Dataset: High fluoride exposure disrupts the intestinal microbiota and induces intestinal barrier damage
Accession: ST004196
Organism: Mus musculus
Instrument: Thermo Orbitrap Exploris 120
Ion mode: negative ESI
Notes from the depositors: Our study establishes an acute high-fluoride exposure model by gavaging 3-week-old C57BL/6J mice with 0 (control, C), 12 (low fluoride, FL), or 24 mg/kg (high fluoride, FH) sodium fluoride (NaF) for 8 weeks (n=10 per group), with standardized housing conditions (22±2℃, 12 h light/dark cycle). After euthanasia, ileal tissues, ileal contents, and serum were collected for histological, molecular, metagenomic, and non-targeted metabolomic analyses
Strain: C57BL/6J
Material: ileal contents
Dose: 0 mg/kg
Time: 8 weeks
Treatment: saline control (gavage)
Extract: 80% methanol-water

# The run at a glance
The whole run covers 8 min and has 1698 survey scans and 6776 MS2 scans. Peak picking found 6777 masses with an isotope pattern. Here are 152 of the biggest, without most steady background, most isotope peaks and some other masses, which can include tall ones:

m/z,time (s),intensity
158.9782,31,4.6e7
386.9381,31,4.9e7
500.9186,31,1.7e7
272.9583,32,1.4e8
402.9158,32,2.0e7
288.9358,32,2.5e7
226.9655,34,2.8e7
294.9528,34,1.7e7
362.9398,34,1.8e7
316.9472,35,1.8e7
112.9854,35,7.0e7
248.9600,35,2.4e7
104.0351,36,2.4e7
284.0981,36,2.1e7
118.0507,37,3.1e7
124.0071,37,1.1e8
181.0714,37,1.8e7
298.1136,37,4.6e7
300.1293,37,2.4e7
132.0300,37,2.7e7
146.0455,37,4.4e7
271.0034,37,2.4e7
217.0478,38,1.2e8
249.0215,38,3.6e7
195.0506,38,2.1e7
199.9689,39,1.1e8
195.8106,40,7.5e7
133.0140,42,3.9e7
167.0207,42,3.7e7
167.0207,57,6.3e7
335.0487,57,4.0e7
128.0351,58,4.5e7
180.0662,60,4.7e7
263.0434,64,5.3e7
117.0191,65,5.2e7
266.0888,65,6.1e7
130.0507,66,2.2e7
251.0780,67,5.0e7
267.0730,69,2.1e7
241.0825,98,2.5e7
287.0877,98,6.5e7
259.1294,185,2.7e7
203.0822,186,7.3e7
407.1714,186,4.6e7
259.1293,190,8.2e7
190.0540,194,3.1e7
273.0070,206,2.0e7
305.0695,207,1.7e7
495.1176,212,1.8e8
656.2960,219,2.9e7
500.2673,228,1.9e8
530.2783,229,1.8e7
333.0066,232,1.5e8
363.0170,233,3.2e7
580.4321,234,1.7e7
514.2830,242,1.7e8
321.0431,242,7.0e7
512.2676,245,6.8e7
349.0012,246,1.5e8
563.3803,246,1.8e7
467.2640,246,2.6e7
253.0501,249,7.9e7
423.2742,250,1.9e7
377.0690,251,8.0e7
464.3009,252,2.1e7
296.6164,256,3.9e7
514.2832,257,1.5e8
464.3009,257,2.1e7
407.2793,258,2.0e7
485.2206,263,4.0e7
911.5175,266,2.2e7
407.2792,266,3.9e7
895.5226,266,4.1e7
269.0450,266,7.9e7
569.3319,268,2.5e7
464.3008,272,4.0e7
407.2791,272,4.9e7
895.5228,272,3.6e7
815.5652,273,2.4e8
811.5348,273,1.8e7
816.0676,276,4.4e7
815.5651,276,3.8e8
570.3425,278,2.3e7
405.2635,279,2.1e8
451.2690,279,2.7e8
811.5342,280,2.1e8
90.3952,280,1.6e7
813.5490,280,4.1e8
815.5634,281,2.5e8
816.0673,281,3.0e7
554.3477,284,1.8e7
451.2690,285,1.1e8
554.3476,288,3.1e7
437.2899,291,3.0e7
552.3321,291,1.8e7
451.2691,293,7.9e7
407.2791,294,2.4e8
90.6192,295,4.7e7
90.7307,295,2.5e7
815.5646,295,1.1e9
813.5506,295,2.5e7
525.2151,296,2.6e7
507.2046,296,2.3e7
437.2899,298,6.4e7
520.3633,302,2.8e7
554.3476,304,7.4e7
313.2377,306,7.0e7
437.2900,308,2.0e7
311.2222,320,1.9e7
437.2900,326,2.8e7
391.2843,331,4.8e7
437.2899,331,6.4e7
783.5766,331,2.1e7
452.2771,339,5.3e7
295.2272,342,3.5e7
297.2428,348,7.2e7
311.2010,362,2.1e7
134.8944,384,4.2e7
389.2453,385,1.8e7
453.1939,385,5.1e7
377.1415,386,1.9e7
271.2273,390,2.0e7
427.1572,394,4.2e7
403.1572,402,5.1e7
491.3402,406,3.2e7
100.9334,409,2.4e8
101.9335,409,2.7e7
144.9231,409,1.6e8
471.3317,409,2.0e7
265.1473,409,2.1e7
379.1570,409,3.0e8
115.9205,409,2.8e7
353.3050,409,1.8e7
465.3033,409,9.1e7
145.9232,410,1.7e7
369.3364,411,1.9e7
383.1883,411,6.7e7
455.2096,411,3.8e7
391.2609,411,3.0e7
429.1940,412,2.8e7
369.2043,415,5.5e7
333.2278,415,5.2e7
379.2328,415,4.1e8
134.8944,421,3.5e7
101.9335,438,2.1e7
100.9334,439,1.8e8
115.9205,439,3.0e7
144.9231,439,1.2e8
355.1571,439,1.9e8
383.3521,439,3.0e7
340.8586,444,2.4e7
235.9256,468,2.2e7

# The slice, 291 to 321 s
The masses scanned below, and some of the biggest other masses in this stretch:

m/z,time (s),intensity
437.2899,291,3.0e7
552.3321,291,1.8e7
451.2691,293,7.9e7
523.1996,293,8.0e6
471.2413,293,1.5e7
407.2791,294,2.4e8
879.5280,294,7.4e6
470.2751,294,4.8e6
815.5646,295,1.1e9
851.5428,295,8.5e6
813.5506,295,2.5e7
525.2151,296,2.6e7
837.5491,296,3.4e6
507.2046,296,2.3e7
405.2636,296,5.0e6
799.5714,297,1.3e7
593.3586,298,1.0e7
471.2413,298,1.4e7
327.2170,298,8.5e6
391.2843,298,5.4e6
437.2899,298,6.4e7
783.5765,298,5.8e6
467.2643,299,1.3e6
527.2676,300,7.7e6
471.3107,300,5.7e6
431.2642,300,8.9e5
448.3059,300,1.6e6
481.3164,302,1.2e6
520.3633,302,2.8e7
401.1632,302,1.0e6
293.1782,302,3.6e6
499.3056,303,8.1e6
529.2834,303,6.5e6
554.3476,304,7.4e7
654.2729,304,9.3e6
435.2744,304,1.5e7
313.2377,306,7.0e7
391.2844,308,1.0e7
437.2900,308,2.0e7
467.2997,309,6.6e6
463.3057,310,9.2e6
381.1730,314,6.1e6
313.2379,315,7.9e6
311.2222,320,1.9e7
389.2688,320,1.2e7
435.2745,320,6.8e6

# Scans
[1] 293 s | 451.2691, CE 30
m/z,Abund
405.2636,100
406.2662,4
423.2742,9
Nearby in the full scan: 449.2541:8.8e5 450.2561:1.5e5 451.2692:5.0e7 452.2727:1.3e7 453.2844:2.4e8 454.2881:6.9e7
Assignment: The ion is C25H39O7-.
Fragment ions:
m/z 423.2742 C24H39O6-
m/z 405.2636 C24H37O5-

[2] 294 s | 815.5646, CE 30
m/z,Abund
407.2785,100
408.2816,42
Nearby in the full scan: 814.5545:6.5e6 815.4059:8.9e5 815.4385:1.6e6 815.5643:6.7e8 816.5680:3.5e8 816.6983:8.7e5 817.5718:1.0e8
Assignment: The ion is C48H79O10-.
Fragment ions:
m/z 407.2785 C24H39O5-

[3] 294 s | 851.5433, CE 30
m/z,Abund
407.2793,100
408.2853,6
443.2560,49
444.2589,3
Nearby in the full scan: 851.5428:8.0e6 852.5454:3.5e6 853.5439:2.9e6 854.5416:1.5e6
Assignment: Comes out with scan 2, and the two masses fit one molecule, C48H80O10, as [M-H]- there and [M+Cl]- here. So this ion is probably C48H80ClO10-.
Fragment ions:
m/z 443.2560 C24H40ClO5-
m/z 407.2793 C24H39O5-

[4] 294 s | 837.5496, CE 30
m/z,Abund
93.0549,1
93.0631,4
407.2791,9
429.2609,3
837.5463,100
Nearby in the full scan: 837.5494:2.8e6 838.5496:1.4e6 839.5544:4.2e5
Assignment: Appears at about the same time as scan 2, and the two masses fit one molecule, C48H80O10, as [M-H]- there and [M+Na-2H]- here. The ion is then C48H78NaO10-.
Fragment ions:
m/z 837.5463 C48H78NaO10- (precursor)
m/z 429.2609 C24H38NaO5-
m/z 407.2791 C24H39O5-
m/z 93.0549 C3H9O3-

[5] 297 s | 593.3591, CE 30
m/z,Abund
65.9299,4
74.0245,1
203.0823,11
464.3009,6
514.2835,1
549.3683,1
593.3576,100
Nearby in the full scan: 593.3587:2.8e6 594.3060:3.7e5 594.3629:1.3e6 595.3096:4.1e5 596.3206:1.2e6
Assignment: [M-H]- of C35H50N2O6: Trp-CA, CC(CCC(=O)NC(Cc1c[nH]c2ccccc12)C(=O)O)C1CCC2C3C(O)CC4CC(O)CCC4(C)C3CC(O)C12C, or an isomer much like it.
Possible structures for C35H50N2O6 [M-H]- (probability):
Trp-CA, CC(CCC(=O)NC(Cc1c[nH]c2ccccc12)C(=O)O)C1CCC2C3C(O)CC4CC(O)CCC4(C)C3CC(O)C12C, p=0.20
CC(CCC(=O)n1cc(CC(N)C(=O)O)c2ccccc21)C1CCC2C3C(O)CC4CC(O)CCC4(C)C3CC(O)C12C, p=0.04
CC(CCC(=O)NC(Cc1c[nH]c2ccccc12)C(=O)O)C1C(O)CC2C3C(O)CC4CC(O)CCC4(C)C3CCC21C (in silico), p=0.03
something else, p=0.73
Fragment ions:
m/z 593.3576 C35H49N2O6- (precursor)
m/z 549.3683 C34H49N2O4-
m/z 514.2835 C32H38N2O4-•
m/z 464.3009 C26H42NO6-
m/z 203.0823 C11H11N2O2-
m/z 74.0245 C2H4NO2-

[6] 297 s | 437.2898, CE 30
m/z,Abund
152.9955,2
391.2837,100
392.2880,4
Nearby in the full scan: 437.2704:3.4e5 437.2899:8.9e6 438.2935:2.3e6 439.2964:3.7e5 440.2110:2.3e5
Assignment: The ion is C25H41O6-.
Fragment ions:
m/z 391.2837 C24H39O4-

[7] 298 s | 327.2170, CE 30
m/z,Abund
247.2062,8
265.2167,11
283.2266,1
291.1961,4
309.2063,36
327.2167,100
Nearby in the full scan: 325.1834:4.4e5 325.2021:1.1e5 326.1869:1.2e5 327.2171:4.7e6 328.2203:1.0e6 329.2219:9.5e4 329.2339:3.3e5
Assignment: C18H31O5-; most likely C18H32O5 as [M-H]-. No structure assigned.
Fragment ions:
m/z 327.2167 C18H31O5- (precursor)
m/z 309.2063 C18H29O4-
m/z 291.1961 C18H27O3-
m/z 265.2167 C17H29O2-
m/z 247.2062 C17H27O-

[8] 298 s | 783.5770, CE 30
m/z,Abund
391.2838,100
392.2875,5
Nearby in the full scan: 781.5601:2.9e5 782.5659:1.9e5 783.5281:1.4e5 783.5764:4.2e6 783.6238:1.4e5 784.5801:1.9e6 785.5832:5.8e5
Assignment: Appears at about the same time as scan 6, and the two masses fit one molecule, C24H40O4, as [M+HCOO]- there and [2M-H]- here. That would make the ion C48H79O8-.
Fragment ions:
m/z 391.2838 C24H39O4-

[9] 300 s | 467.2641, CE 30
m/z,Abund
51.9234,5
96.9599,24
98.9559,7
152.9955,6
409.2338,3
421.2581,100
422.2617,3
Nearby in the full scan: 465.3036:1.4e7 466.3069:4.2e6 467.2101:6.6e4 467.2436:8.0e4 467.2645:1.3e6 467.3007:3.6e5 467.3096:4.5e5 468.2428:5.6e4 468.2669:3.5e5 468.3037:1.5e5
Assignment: Ion formula probably C25H39O8-.
Fragment ions:
m/z 421.2581 C24H37O6-

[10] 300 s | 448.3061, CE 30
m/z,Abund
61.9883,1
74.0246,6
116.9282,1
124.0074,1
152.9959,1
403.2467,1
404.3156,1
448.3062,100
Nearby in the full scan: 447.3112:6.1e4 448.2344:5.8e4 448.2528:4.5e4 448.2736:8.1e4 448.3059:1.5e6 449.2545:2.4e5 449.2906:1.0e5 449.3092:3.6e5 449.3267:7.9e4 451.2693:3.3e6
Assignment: The ion is C26H42NO5-.
Fragment ions:
m/z 448.3062 C26H42NO5- (precursor)
m/z 404.3156 C25H42NO3-
m/z 74.0246 C2H4NO2-

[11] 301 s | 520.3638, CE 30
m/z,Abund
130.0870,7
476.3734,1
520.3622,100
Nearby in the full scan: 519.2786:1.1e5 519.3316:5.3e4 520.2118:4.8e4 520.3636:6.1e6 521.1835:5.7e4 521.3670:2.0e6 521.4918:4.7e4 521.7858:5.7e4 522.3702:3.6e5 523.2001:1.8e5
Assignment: C30H50NO6-; most likely C30H51NO6 as [M-H]-. No structure assigned. A better scan would help confirm this.
Possible structures for C30H51NO6 [M-H]- (probability):
CCC(C)C(NC(=O)CCC(C)C1CCC2C3CC(O)C4CC(O)CCC4(C)C3CC(O)C12C)C(=O)O, p=0.30
Leucocholic acid, CC(C)CC(NC(=O)CCC(C)C1CCC2C3C(O)CC4CC(O)CCC4(C)C3CC(O)C12C)C(=O)O, p=0.09
Ile-CA, CCC(C)C(NC(=O)CCC(C)C1CCC2C3C(O)CC4CC(O)CCC4(C)C3CC(O)C12C)C(=O)O, p=0.06
something else, p=0.55
Fragment ions:
m/z 520.3622 C30H50NO6- (precursor)
m/z 476.3734 C29H50NO4-
m/z 130.0870 C6H12NO2-

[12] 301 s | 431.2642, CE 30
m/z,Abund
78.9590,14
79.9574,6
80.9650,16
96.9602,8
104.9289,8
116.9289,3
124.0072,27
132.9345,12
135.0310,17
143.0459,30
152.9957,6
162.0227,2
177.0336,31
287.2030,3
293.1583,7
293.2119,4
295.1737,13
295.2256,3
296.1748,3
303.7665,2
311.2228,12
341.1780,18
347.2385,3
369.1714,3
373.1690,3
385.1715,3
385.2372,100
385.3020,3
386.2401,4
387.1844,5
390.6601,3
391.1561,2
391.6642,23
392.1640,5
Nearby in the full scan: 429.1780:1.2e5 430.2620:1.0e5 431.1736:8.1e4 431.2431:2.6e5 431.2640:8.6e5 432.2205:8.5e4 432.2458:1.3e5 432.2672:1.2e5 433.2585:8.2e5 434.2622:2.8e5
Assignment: Unknown.

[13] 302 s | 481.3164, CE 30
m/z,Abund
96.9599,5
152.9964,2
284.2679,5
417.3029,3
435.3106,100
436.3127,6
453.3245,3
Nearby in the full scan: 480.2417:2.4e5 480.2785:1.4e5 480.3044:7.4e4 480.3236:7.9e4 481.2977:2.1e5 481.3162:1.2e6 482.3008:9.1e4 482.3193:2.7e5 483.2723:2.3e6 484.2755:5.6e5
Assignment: The ion is C27H45O7-.
Fragment ions:
m/z 435.3106 C26H43O5-

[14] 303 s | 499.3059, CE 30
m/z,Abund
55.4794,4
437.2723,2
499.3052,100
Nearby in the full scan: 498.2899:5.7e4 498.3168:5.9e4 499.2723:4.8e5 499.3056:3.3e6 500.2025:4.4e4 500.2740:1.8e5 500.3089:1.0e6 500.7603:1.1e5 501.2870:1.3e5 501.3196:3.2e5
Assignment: The ion is C30H43O6-. A better scan would help confirm this.

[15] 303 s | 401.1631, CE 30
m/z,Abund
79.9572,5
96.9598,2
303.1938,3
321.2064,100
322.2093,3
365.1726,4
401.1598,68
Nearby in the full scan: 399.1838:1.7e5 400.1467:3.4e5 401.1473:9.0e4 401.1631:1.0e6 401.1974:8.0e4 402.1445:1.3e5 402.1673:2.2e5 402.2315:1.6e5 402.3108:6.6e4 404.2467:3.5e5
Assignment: Mass differences fit SO3 to 321.2064. Formula candidates: C19H29O7S- 0.54. If right, neutral C19H30O7S, [M-H]-.

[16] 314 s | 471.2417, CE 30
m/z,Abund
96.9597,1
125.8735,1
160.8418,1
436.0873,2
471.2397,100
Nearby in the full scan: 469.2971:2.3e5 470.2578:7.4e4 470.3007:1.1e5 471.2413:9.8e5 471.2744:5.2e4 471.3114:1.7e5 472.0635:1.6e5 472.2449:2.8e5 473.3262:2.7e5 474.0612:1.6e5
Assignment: The ion is C24H39O7S-. A better scan would help confirm this.

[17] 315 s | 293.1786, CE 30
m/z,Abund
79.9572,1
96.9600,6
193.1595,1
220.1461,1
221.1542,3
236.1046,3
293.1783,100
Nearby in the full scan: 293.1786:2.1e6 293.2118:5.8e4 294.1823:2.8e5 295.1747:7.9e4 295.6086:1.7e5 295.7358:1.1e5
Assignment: Tentatively Myristyl sulfate, CCCCCCCCCCCCCCOS(=O)(=O)O or a related isomer (C14H30O4S, [M-H]-).
Fragment ions:
m/z 293.1783 C14H29O4S- (precursor)
m/z 221.1542 C14H21O2-
m/z 193.1595 C13H21O-
m/z 96.9600 HO4S-

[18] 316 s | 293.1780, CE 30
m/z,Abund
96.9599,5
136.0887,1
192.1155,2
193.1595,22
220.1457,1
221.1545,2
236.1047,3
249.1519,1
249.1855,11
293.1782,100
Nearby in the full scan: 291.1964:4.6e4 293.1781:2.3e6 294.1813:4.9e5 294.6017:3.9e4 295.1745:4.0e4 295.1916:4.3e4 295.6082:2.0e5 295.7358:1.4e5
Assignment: C14H29O4S-; most likely C14H30O4S as [M-H]-. No structure assigned. Class: Organic sulfuric acids and derivatives. A better scan would help confirm this.
Fragment ions:
m/z 293.1782 C14H29O4S- (precursor)
m/z 221.1545 C14H21O2-
m/z 193.1595 C13H21O-
m/z 96.9599 HO4S-

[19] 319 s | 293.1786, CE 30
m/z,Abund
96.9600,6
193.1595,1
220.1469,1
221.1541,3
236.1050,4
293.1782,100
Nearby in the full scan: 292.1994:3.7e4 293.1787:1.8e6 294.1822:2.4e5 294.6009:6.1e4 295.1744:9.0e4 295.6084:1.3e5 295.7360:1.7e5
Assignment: Tentatively Myristyl sulfate, CCCCCCCCCCCCCCOS(=O)(=O)O or a related isomer (C14H30O4S, [M-H]-). A better scan would help confirm this.
Fragment ions:
m/z 293.1782 C14H29O4S- (precursor)
m/z 221.1541 C14H21O2-
m/z 193.1595 C13H21O-
m/z 96.9600 HO4S-

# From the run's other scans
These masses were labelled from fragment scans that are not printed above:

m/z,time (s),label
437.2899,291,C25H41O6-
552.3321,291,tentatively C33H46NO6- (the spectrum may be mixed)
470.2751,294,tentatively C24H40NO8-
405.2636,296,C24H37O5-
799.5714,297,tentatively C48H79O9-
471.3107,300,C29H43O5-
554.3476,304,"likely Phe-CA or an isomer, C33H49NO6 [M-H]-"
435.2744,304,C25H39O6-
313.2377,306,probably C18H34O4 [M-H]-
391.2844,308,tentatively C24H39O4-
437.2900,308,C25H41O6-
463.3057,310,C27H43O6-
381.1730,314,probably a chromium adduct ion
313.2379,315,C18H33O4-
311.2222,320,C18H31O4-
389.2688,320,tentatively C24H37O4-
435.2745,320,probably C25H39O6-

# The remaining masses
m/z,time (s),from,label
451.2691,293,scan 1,C25H39O7-
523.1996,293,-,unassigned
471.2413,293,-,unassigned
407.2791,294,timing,probably an in-source fragment of the molecule that gives 815.5646 (C48H80O10)
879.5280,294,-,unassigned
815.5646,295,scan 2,"C48H79O10-, which with 851.5428, 837.5491 and 407.2791 fits [M-H]- of C48H80O10"
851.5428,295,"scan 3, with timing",probably [M+Cl]- of the molecule that gives 815.5646 (C48H80O10)
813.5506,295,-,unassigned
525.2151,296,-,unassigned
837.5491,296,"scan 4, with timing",probably [M+Na-2H]- of the molecule that gives 815.5646 (C48H80O10)
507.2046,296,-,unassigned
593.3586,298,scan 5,"Trp-CA or an isomer, C35H50N2O6 [M-H]-"
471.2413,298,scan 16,probably C24H39O7S-
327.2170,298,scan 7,probably C18H32O5 [M-H]-
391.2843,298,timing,probably [M-H]- of the molecule that gives 437.2899 (C24H40O4)
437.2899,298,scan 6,"C25H41O6-, which with 391.2843 and 783.5765 fits [M+HCOO]- of C24H40O4"
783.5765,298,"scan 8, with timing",probably [2M-H]- of the molecule that gives 437.2899 (C24H40O4)
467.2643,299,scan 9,tentatively C25H39O8-
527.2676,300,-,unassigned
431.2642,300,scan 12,unassigned
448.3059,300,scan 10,C26H42NO5-
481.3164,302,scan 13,C27H45O7-
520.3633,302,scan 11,probably C30H51NO6 [M-H]-
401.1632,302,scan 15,unassigned
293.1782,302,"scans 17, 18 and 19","tentatively Myristyl sulfate or an isomer, C14H30O4S [M-H]-, usually a lab contaminant"
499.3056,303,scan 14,probably C30H43O6-
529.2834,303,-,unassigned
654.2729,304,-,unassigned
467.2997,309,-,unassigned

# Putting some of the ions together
- At 295 s, 4 masses probably come from one molecule, C48H80O10: 815.5646 [M-H]-, 851.5428 [M+Cl]-, 837.5491 [M+Na-2H]- and 407.2791 fragment.
- At 298 s, 3 masses probably come from one molecule, C24H40O4: 437.2899 [M+HCOO]-, 391.2843 [M-H]- and 783.5765 [2M-H]-.